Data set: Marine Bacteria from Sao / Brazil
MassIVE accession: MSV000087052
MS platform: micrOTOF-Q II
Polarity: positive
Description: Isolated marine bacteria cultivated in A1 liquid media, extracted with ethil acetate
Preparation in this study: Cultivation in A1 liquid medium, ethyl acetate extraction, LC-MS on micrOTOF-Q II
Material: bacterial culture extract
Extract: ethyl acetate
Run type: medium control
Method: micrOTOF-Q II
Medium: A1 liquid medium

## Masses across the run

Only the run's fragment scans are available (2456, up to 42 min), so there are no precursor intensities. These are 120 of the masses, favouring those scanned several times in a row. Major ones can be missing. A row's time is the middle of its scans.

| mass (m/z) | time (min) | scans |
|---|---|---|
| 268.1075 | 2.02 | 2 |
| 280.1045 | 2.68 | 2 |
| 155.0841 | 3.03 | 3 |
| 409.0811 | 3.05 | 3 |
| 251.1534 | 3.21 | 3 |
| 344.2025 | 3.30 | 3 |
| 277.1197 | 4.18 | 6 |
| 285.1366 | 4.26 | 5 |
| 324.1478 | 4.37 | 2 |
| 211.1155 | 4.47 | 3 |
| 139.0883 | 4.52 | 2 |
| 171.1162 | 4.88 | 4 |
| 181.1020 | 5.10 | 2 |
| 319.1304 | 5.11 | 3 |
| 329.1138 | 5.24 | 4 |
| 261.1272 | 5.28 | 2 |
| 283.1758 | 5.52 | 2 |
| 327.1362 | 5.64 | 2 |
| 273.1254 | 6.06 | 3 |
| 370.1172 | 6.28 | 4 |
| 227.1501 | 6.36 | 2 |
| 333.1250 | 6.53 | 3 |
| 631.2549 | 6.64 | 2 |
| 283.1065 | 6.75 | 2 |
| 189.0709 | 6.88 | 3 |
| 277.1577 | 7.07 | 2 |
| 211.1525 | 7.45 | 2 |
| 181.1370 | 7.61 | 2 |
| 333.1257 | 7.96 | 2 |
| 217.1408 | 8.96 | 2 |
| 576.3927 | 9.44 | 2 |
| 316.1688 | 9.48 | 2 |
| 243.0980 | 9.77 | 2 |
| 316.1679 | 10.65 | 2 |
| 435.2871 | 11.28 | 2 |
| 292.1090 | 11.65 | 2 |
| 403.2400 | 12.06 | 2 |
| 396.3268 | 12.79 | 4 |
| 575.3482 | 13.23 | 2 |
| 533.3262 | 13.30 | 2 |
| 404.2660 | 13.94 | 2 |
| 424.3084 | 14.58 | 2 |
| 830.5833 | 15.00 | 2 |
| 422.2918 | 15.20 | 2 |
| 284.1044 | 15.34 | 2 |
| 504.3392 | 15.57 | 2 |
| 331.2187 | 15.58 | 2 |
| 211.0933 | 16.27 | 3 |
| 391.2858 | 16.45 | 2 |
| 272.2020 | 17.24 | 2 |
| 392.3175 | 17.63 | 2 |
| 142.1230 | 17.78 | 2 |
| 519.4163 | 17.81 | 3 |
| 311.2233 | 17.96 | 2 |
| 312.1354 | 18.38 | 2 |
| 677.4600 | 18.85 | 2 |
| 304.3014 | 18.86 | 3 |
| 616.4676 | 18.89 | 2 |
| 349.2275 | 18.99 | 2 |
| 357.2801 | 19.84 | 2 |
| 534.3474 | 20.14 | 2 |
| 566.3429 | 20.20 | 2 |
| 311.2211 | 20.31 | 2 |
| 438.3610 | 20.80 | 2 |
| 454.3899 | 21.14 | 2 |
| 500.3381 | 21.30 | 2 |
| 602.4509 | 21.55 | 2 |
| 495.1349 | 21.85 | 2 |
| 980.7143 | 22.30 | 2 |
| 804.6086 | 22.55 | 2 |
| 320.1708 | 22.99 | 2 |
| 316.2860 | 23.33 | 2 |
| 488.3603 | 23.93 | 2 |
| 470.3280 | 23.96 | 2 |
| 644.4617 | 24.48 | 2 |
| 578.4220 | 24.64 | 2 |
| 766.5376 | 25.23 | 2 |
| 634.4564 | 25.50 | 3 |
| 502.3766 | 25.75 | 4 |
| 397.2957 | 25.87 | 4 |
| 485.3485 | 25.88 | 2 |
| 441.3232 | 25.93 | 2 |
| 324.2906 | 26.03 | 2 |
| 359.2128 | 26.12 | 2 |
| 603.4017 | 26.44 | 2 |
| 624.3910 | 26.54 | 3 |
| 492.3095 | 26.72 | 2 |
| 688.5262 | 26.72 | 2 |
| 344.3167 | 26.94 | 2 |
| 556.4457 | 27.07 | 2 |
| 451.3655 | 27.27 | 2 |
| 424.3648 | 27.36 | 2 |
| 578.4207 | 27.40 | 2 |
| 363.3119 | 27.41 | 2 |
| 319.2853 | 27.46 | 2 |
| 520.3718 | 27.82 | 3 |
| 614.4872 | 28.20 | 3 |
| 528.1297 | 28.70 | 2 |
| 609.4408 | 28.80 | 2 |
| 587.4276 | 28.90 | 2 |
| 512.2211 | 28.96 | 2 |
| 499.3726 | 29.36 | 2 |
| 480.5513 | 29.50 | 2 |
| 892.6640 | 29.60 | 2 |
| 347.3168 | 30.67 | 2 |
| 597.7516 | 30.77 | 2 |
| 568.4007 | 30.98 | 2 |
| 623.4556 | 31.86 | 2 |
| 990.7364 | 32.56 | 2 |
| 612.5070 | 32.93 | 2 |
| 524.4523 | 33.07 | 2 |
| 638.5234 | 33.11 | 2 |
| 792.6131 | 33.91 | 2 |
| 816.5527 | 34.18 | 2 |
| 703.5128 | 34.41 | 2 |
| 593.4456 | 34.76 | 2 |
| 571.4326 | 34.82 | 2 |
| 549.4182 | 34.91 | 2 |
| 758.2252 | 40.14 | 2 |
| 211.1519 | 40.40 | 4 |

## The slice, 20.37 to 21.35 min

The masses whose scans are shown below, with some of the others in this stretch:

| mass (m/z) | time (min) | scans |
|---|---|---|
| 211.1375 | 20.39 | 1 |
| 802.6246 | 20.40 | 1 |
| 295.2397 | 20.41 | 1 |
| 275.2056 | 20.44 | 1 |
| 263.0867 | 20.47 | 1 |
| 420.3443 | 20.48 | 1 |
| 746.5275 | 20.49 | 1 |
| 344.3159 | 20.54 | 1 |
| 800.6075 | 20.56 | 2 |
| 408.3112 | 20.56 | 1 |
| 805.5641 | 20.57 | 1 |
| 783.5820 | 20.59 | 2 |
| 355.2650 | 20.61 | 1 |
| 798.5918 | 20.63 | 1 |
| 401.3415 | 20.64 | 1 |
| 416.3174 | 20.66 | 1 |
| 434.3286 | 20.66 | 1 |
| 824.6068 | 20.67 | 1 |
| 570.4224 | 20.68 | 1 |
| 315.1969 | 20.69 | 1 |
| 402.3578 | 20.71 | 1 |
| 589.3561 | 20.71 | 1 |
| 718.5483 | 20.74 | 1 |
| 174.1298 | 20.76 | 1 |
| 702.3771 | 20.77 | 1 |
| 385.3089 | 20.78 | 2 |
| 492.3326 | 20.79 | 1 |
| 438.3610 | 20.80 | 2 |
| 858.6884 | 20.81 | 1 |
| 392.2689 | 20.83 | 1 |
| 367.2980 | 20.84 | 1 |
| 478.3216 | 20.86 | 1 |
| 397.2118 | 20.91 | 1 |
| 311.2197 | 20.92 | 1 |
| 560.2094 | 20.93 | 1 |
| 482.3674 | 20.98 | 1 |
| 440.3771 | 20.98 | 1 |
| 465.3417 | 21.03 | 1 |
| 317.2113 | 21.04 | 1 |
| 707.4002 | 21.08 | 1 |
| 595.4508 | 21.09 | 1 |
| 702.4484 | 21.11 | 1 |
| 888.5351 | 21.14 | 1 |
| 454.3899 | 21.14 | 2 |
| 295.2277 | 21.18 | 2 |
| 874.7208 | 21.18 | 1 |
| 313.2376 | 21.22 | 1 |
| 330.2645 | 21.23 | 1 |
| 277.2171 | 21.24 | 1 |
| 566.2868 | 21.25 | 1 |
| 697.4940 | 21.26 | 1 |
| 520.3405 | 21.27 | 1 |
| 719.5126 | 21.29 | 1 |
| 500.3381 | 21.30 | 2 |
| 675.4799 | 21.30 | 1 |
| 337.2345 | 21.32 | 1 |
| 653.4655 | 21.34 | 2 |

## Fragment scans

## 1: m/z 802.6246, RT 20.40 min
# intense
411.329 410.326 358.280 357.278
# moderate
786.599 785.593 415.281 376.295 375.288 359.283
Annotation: Composition C48H84NO8+; not identified further. This ion alone may not settle the call.
Fragment ions:
m/z 357.278 C24H37O2+
m/z 375.288 C24H39O3+
m/z 410.326 C24H44NO4+
m/z 415.281 C26H39O4+
m/z 785.593 C48H81O8+ (loss of NH3)

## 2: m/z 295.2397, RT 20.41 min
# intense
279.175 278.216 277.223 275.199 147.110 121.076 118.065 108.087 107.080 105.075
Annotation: By mass alone: 107.080 C3H11N2O2+.

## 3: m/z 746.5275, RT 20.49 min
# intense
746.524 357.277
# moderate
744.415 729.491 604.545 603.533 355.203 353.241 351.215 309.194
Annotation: Precursor loses NH3 to 729.491. Ranked ion formulas (unconfirmed): C43H72NO9+ 0.20.

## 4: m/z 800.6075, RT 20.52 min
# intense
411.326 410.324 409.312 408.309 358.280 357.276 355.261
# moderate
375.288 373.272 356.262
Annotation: Best ion formula, uncertain: C48H82NO8+.
Fragment ions:
m/z 355.261 C24H35O2+
m/z 357.276 C24H37O2+
m/z 373.272 C24H37O3+
m/z 375.288 C24H39O3+
m/z 408.309 C24H42NO4+
m/z 409.312 C21H45O7+
m/z 410.324 C24H44NO4+

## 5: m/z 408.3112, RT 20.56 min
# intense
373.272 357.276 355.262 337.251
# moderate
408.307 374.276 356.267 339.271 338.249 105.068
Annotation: C24H42NO4+; most likely C24H38O4 as [M+NH4]+. No structure assigned. Class: Steroids and steroid derivatives.
Fragment ions:
m/z 105.068 C8H9+
m/z 337.251 C24H33O+
m/z 338.249 C23H32NO+
m/z 355.262 C24H35O2+ (loss of 2 H2O + NH3)
m/z 373.272 C24H37O3+ (loss of H2O + NH3)
m/z 408.307 precursor

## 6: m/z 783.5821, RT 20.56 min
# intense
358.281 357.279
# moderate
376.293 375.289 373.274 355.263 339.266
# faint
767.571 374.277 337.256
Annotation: [M+H]+ of C48H78O8; a weak lead is CC(CCC(=O)O)C1CCC2C3C(O)CC4CC(OC(=O)CCC(C)C5CCC6C7C(O)CC8CC(O)CCC8(C)C7CC(O)C56C)CCC4(C)C3CCC12C or something close to it.
Fragment ions:
m/z 339.266 C24H35O+
m/z 355.263 C24H35O2+
m/z 357.279 C24H37O2+
m/z 373.274 C24H37O3+
m/z 375.289 C24H39O3+
Structure candidates for C48H78O8 [M+H]+, most likely first:
CC(CCC(=O)O)C1CCC2C3C(O)CC4CC(OC(=O)CCC(C)C5CCC6C7C(O)CC8CC(O)CCC8(C)C7CC(O)C56C)CCC4(C)C3CCC12C (0.38)
CC(CCC(=O)OC1CCC2(C)C(C1)CC(O)C1C2CC(O)C2(C)C(C(C)CCC(=O)O)CCC12)C1CCC2C3CCC4CC(O)CCC4(C)C3CC(O)C12C (0.10)
CC(CCC(=O)OC1CCC2(C)C(C1)CC(O)C1C2CC(O)C2(C)C(C(C)CCC(=O)O)CCC12)C1CCC2C3C(O)CC4CC(O)CCC4(C)C3CCC12C (0.07)
not listed (0.45)

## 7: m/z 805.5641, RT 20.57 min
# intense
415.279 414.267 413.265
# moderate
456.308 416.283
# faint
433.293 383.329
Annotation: Comes out with scan 6, and together they fit one molecule, C48H78O8, as [M+H]+ there and [M+Na]+ here. [M+Na]+ of C48H78O8; a weak lead is CC(CCC(=O)O)C1CCC2C3C(O)CC4CC(OC(=O)CCC(C)C5CCC6C7C(O)CC8CC(O)CCC8(C)C7CC(O)C56C)CCC4(C)C3CCC12C or something close to it. This ion alone may not settle the call.

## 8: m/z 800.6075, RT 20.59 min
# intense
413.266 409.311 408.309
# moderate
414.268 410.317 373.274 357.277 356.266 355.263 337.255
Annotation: Comes out with scan 6, and the two masses fit one molecule, C48H78O8, as [M+H]+ there and [M+NH4]+ here. So this ion is probably C48H82NO8+.
Fragment ions:
m/z 337.255 C17H37O6+
m/z 355.263 C24H35O2+
m/z 357.277 C24H37O2+
m/z 373.274 C24H37O3+
m/z 408.309 C24H42NO4+
m/z 413.266 C26H37O4+

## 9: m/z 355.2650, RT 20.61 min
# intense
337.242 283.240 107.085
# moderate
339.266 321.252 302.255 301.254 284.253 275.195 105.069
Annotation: Best ion formula, uncertain: C24H35O2+. May be an in-source fragment.
Fragment ions:
m/z 105.069 C8H9+
m/z 107.085 C8H11+
m/z 283.240 C21H31+ (loss of C3H4O2)
m/z 301.254 C21H33O+ (loss of C3H2O)

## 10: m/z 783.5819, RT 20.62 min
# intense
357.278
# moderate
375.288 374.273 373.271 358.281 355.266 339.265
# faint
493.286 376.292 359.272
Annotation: [M+H]+ of C48H78O8; a weak lead is CC(CCC(=O)O)C1CCC2C3C(O)CC4CC(OC(=O)CCC(C)C5CCC6C7C(O)CC8CC(O)CCC8(C)C7CC(O)C56C)CCC4(C)C3CCC12C or something close to it.
Fragment ions:
m/z 339.265 C24H35O+
m/z 357.278 C24H37O2+
m/z 373.271 C24H37O3+
m/z 375.288 C24H39O3+
Structure candidates for C48H78O8 [M+H]+, most likely first:
CC(CCC(=O)O)C1CCC2C3C(O)CC4CC(OC(=O)CCC(C)C5CCC6C7C(O)CC8CC(O)CCC8(C)C7CC(O)C56C)CCC4(C)C3CCC12C (0.38)
CC(CCC(=O)OC1CCC2(C)C(C1)CC(O)C1C2CC(O)C2(C)C(C(C)CCC(=O)O)CCC12)C1CCC2C3CCC4CC(O)CCC4(C)C3CC(O)C12C (0.10)
CC(CCC(=O)OC1CCC2(C)C(C1)CC(O)C1C2CC(O)C2(C)C(C(C)CCC(=O)O)CCC12)C1CCC2C3C(O)CC4CC(O)CCC4(C)C3CCC12C (0.07)
not listed (0.45)

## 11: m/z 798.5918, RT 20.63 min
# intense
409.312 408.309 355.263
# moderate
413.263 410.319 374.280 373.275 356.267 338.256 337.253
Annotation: Appears at about the same time as scan 5, and the two masses fit one molecule, C24H38O4, as [M+NH4]+ there and [2M+NH4]+ here. [2M+NH4]+ of C24H38O4; best candidate, uncertain: 3a,7k-chenodeoxy-cholic-acid, CC(CCC(=O)O)C1CCC2C3C(=O)CC4CC(O)CCC4(C)C3CCC12C. Class: Steroids and steroid derivatives. This ion alone may not settle the call.
Fragment ions:
m/z 337.253 C24H33O+
m/z 355.263 C24H35O2+
m/z 408.309 C24H42NO4+
m/z 413.263 C26H37O4+

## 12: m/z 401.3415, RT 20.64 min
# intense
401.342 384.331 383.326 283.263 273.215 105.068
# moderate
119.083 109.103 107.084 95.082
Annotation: Best ion formula, uncertain: C27H45O2+.
Fragment ions:
m/z 105.068 C8H9+
m/z 107.084 C8H11+
m/z 283.263 C18H35O2+
m/z 383.326 C27H43O+ (loss of H2O)
m/z 401.342 precursor
Structure candidates for C27H44O2 [M+H]+, most likely first:
alfacalcidol, C=C1C(=CC=C2CCCC3(C)C2CCC3C(C)CCCC(C)C)CC(O)CC1O (0.25)
CC(C)CCCC(C)C1CCC2C3=C(C(=O)CC21C)C1(C)CCC(O)CC1CC3 (0.04)
not listed (0.71)

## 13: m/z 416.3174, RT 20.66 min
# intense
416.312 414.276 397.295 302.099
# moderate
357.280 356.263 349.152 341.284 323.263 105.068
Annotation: Composition C26H42NO3+; not identified further. This ion alone may not settle the call.

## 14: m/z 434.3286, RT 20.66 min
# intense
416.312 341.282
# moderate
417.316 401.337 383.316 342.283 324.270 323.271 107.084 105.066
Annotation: [M+H]+ of C26H43NO4. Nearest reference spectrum Glycolithocholic acid, C1(O)CCC2(C)C(CCC3C2CCC2(C)C(C(C)CCC(=O)NCC(=O)O)CCC32)C1; the fit is partial, so an isomer is as likely. (Steroids and steroid derivatives).
Fragment ions:
m/z 323.271 C24H35+
m/z 341.282 C24H37O+ (loss of C2H7NO3)
m/z 416.312 C26H42NO3+ (loss of H2O)

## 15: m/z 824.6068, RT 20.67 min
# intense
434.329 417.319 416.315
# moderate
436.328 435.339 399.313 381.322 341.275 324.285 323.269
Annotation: Best ion formula, uncertain: C50H82NO8+. This ion alone may not settle the call.
Fragment ions:
m/z 323.269 C24H35+
m/z 324.285 C20H38NO2+
m/z 416.315 C26H42NO3+
m/z 436.328 C22H46NO7+

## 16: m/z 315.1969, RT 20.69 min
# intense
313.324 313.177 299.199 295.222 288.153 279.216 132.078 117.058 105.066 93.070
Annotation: Best ion formula, uncertain: C20H27O3+.

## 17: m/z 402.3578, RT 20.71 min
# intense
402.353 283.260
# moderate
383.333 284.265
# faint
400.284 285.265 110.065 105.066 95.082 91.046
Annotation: Ranked ion formulas (unconfirmed): C23H48NO4+ 0.08.

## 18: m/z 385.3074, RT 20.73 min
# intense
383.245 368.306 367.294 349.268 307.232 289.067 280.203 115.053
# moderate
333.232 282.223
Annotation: Precursor loses H2O to 367.294.

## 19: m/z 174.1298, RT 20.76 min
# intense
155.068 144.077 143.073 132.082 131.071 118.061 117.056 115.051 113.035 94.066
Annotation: Precursor loses C3H6 to 132.082. By mass alone: 94.066 C6H8N+.

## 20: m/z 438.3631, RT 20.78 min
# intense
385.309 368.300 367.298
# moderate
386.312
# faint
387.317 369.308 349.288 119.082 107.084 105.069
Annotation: C26H48NO4+; most likely C26H44O4 as [M+NH4]+. No structure assigned. Class: Steroids and steroid derivatives.
Fragment ions:
m/z 105.069 C8H9+
m/z 349.288 C26H37+
m/z 367.298 C26H39O+
m/z 385.309 C26H41O2+ (loss of 2 H2O + NH3)
Structure candidates for C26H44O4 [M+NH4]+, most likely first:
CCC(=O)CCC(C)C1CCC2C3C(O)CC4CC(O)CCC4(C)C3CC(O)C12C (0.18)
CC(CCCC(C)(C)O)C1CCC2C(=CC=C3CC(O)C(O)C(O)C3)CCCC21C (0.03)
not listed (0.79)

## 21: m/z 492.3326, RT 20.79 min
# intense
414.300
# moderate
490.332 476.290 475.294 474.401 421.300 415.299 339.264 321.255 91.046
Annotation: Best ion formula, uncertain: C28H46NO6+.
Fragment ions:
m/z 339.264 C24H35O+
m/z 414.300 C26H40NO3+ (loss of C2H6O3)
m/z 415.299 C23H43O6+ (loss of C5H3N)

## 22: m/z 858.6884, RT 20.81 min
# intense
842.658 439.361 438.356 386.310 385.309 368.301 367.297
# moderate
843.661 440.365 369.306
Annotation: Appears at about the same time as scan 20, and together they fit one molecule, C26H44O4, as [M+NH4]+ there and [2M+NH4]+ here. That would make the ion C52H92NO8+.
Fragment ions:
m/z 367.297 C26H39O+
m/z 385.309 C26H41O2+
m/z 438.356 C26H48NO4+

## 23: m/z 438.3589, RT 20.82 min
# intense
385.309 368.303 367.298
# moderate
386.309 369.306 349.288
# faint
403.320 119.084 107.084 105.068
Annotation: Composition C26H48NO4+; not identified further. Class: Steroids and steroid derivatives.
Fragment ions:
m/z 107.084 C8H11+
m/z 349.288 C26H37+
m/z 367.298 C26H39O+
m/z 385.309 C26H41O2+ (loss of 2 H2O + NH3)

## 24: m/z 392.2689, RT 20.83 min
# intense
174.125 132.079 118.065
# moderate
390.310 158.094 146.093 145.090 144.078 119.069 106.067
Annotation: By mass alone: 118.065 C8H8N+.

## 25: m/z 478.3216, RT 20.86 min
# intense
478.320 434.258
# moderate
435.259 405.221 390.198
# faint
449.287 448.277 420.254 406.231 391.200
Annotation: [M+H]+ of C33H39N3; best candidate, uncertain: CCN=C1C=CC(=C(c2ccc(N(CC)CC)cc2)c2ccc(N(CC)CC)cc2)c2ccccc21.

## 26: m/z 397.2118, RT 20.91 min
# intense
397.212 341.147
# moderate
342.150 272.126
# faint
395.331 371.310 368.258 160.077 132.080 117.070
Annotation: Precursor loses C4H8 to 341.147. By mass alone: 132.080 C9H10N+, 117.070 C9H9+.

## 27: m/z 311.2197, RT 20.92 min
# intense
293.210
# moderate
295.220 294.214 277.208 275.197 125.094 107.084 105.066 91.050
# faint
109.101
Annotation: Precursor loses 2 H2O to 275.197. Ranked ion formulas (unconfirmed): C16H32NaO4+ 0.09.

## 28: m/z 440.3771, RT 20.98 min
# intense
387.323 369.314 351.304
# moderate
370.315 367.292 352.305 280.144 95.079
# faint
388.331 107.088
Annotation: Ranked ion formulas (unconfirmed): C26H50NO4+ 0.53. If right, neutral C26H49NO4, [M+H]+. Assuming C26H50NO4+: peaks explained: 387.323 C26H43O2+, 369.314 C26H41O+, 351.304 C26H39+.

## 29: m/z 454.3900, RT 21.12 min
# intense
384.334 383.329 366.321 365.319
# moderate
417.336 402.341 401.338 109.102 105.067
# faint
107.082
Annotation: Best ion formula, uncertain: C27H52NO4+. Class: Steroids and steroid derivatives.
Fragment ions:
m/z 109.102 C8H13+
m/z 365.319 C27H41+
m/z 383.329 C27H43O+
m/z 401.338 C27H45O2+ (loss of 2 H2O + NH3)
Structure candidates for C27H48O4 [M+NH4]+, most likely first:
Cholestane-3,7,12,25-tetrol, CC(CCCC(C)(C)O)C1CCC2C3C(O)CC4CC(O)CCC4(C)C3CC(O)C12C (0.08)
5beta-Cholestane-3alpha,7alpha,12alpha,23-tetrol, CC(C)CC(O)CC(C)C1CCC2C3C(O)CC4CC(O)CCC4(C)C3CC(O)C12C (0.05)
5beta-cholestane-3alpha,7alpha,12alpha,24-tetrol, CC(C)C(O)CCC(C)C1CCC2C3C(O)CC4CC(O)CCC4(C)C3CC(O)C12C (0.04)
5beta-cholestane-3alpha,7alpha,12alpha,26-tetrol, CC(CO)CCCC(C)C1CCC2C3C(O)CC4CC(O)CCC4(C)C3CC(O)C12C (0.03)
not listed (0.80)

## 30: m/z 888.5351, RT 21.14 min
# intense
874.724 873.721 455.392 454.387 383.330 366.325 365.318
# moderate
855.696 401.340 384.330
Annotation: Best ion formula, uncertain: C45H78NO16+.
Fragment ions:
m/z 365.318 C27H41+
m/z 383.330 C27H43O+
m/z 401.340 C27H45O2+
m/z 454.387 C27H52NO4+

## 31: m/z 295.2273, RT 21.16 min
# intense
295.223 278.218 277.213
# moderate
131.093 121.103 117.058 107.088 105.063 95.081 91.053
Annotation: Best ion formula, uncertain: C18H31O3+.
Fragment ions:
m/z 91.053 C7H7+
m/z 277.213 C18H29O2+ (loss of H2O)
m/z 295.223 precursor

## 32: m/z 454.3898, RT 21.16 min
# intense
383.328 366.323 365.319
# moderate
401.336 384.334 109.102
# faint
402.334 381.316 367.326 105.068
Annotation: Best ion formula, uncertain: C27H52NO4+. Class: Steroids and steroid derivatives.
Fragment ions:
m/z 109.102 C8H13+
m/z 365.319 C27H41+
m/z 383.328 C27H43O+
m/z 401.336 C27H45O2+ (loss of 2 H2O + NH3)
Structure candidates for C27H48O4 [M+NH4]+, most likely first:
Cholestane-3,7,12,25-tetrol, CC(CCCC(C)(C)O)C1CCC2C3C(O)CC4CC(O)CCC4(C)C3CC(O)C12C (0.08)
5beta-Cholestane-3alpha,7alpha,12alpha,23-tetrol, CC(C)CC(O)CC(C)C1CCC2C3C(O)CC4CC(O)CCC4(C)C3CC(O)C12C (0.05)
5beta-cholestane-3alpha,7alpha,12alpha,24-tetrol, CC(C)C(O)CCC(C)C1CCC2C3C(O)CC4CC(O)CCC4(C)C3CC(O)C12C (0.04)
5beta-cholestane-3alpha,7alpha,12alpha,26-tetrol, CC(CO)CCCC(C)C1CCC2C3C(O)CC4CC(O)CCC4(C)C3CC(O)C12C (0.03)
not listed (0.80)

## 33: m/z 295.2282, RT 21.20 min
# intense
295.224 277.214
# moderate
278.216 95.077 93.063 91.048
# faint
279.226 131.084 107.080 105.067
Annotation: C18H31O3+; most likely C18H30O3 as [M+H]+. No structure assigned.
Fragment ions:
m/z 277.214 C18H29O2+ (loss of H2O)
m/z 295.224 precursor

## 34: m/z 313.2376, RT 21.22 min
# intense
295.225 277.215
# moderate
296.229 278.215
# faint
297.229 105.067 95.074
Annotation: Composition C18H33O4+; not identified further.
Fragment ions:
m/z 277.215 C18H29O2+ (loss of 2 H2O)
m/z 295.225 C18H31O3+ (loss of H2O)

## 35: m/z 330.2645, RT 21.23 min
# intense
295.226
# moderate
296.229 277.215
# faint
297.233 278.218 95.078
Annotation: C18H36NO4+; most likely C18H32O4 as [M+NH4]+. No structure assigned.
Fragment ions:
m/z 277.215 C18H29O2+ (loss of 2 H2O + NH3)
m/z 295.226 C18H31O3+ (loss of H2O + NH3)
Structure candidates for C18H32O4 [M+NH4]+, most likely first:
10,13-dioxooctadecanoic acid, CCCCCC(=O)CCC(=O)CCCCCCCCC(=O)O (0.17)
CCCCCC1OC1CC1OC1CCCCCCCC(=O)O (0.06)
not listed (0.77)

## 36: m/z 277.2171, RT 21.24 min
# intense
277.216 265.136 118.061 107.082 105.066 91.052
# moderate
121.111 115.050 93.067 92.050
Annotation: Best ion formula, uncertain: C18H29O2+. This ion alone may not settle the call. Some main peaks are unassigned, so the spectrum may be mixed.

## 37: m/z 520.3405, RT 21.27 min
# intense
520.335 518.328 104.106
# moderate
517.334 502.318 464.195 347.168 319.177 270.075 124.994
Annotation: By mass alone: 104.106 C5H14NO+. Commonly read as 104.106 (choline), though other structures fit.

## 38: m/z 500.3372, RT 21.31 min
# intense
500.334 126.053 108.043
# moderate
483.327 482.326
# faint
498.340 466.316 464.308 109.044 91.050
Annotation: Ranked ion formulas (unconfirmed): C28H47NNaO5+ 0.08.

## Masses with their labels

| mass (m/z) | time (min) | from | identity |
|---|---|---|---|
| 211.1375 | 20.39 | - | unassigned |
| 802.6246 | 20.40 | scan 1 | probably C48H84NO8+ |
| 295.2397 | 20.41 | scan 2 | unassigned |
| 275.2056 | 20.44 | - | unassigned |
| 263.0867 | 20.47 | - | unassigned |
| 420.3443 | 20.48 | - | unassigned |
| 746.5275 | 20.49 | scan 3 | unassigned |
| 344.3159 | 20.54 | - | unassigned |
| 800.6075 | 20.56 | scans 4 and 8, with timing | probably [M+NH4]+ of the molecule that gives 783.5820 (C48H78O8) |
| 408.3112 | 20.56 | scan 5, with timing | probably [M+NH4]+ of the molecule that gives 798.5918 (tentatively 3a,7k-chenodeoxy-cholic-acid) |
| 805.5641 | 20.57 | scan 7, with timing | probably [M+Na]+ of the molecule that gives 783.5820 (C48H78O8) |
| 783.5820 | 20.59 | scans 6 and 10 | tentatively CC(CCC(=O)O)C1CCC2C3C(O)CC4CC(OC(=O)CCC(C)C5CCC6C7C(O)CC8CC(O)CCC8(C)C7CC(O)C56C)CCC4(C)C3CCC12C or an isomer, C48H78O8 [M+H]+ |
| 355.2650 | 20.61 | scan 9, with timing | probably [M+H-2H2O]+ of the molecule that gives 798.5918 (tentatively 3a,7k-chenodeoxy-cholic-acid) |
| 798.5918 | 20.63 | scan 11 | tentatively 3a,7k-chenodeoxy-cholic-acid, C24H38O4 [2M+NH4]+ |
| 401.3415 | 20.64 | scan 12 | tentatively C27H45O2+ |
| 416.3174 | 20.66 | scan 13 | probably C26H42NO3+ |
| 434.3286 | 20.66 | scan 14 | tentatively Glycolithocholic acid or an isomer, C26H43NO4 [M+H]+ |
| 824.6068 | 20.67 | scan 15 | tentatively C50H82NO8+ |
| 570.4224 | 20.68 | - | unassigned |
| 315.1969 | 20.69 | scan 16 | tentatively C20H27O3+ |
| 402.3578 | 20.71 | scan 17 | unassigned |
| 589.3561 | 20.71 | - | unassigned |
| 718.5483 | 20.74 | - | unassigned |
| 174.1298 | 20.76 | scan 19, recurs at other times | unassigned (perhaps background, or a peak's tail) |
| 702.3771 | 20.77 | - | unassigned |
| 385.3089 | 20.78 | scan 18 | unassigned |
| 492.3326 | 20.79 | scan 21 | tentatively C28H46NO6+ |
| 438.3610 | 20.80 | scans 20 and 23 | probably C26H44O4 [M+NH4]+ |
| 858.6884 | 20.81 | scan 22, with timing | probably [2M+NH4]+ of the molecule that gives 438.3610 (C26H44O4) |
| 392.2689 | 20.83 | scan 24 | unassigned |
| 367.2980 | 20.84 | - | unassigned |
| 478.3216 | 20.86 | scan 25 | tentatively CCN=C1C=CC(=C(c2ccc(N(CC)CC)cc2)c2ccc(N(CC)CC)cc2)c2ccccc21, C33H39N3 [M+H]+, usually a lab contaminant |
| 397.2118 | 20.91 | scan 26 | unassigned |
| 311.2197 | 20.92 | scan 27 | unassigned |
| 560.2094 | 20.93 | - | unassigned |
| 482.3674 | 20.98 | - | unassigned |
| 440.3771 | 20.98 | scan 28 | unassigned |
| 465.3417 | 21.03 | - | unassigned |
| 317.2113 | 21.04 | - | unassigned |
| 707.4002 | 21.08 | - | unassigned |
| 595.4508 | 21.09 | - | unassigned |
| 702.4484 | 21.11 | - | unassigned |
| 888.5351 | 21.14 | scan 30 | tentatively C45H78NO16+ |
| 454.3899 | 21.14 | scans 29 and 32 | tentatively C27H52NO4+ |
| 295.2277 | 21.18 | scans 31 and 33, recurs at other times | probably C18H30O3 [M+H]+ (perhaps background, or a peak's tail) |
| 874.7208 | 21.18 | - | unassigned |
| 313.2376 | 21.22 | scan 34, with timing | probably [M+H]+ of the molecule that gives 330.2645 (C18H32O4) |
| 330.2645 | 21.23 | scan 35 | probably C18H32O4 [M+NH4]+ |
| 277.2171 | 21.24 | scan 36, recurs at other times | tentatively C18H29O2+ (the spectrum may be mixed) (perhaps background, or a peak's tail) |
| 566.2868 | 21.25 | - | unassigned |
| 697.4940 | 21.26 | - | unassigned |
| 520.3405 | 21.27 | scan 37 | unassigned |
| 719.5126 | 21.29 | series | likely a PEG-type polymer or detergent, in a series 44.026 Da apart in neutral mass |
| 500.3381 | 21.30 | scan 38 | unassigned |
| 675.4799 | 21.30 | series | likely a PEG-type polymer or detergent, in a series 44.026 Da apart in neutral mass |
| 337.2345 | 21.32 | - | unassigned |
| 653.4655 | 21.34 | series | likely a PEG-type polymer or detergent, in a series 44.026 Da apart in neutral mass |

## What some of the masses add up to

- At 20.59 min, 3 masses probably come from one molecule, tentatively CC(CCC(=O)O)C1CCC2C3C(O)CC4CC(OC(=O)CCC(C)C5CCC6C7C(O)CC8CC(O)CCC8(C)C7CC(O)C56C)CCC4(C)C3CCC12C or an isomer (C48H78O8): 783.5820 [M+H]+, 805.5641 [M+Na]+ and 800.6075 [M+NH4]+.
- At 20.63 min, 3 masses probably come from one molecule, tentatively 3a,7k-chenodeoxy-cholic-acid (C24H38O4): 798.5918 [2M+NH4]+, 408.3112 [M+NH4]+ and 355.2650 [M+H-2H2O]+.
- At 20.80 min, 2 masses probably come from one molecule, C26H44O4: 438.3610 [M+NH4]+ and 858.6884 [2M+NH4]+.
- At 21.23 min, 2 masses probably come from one molecule, C18H32O4: 330.2645 [M+NH4]+ and 313.2376 [M+H]+.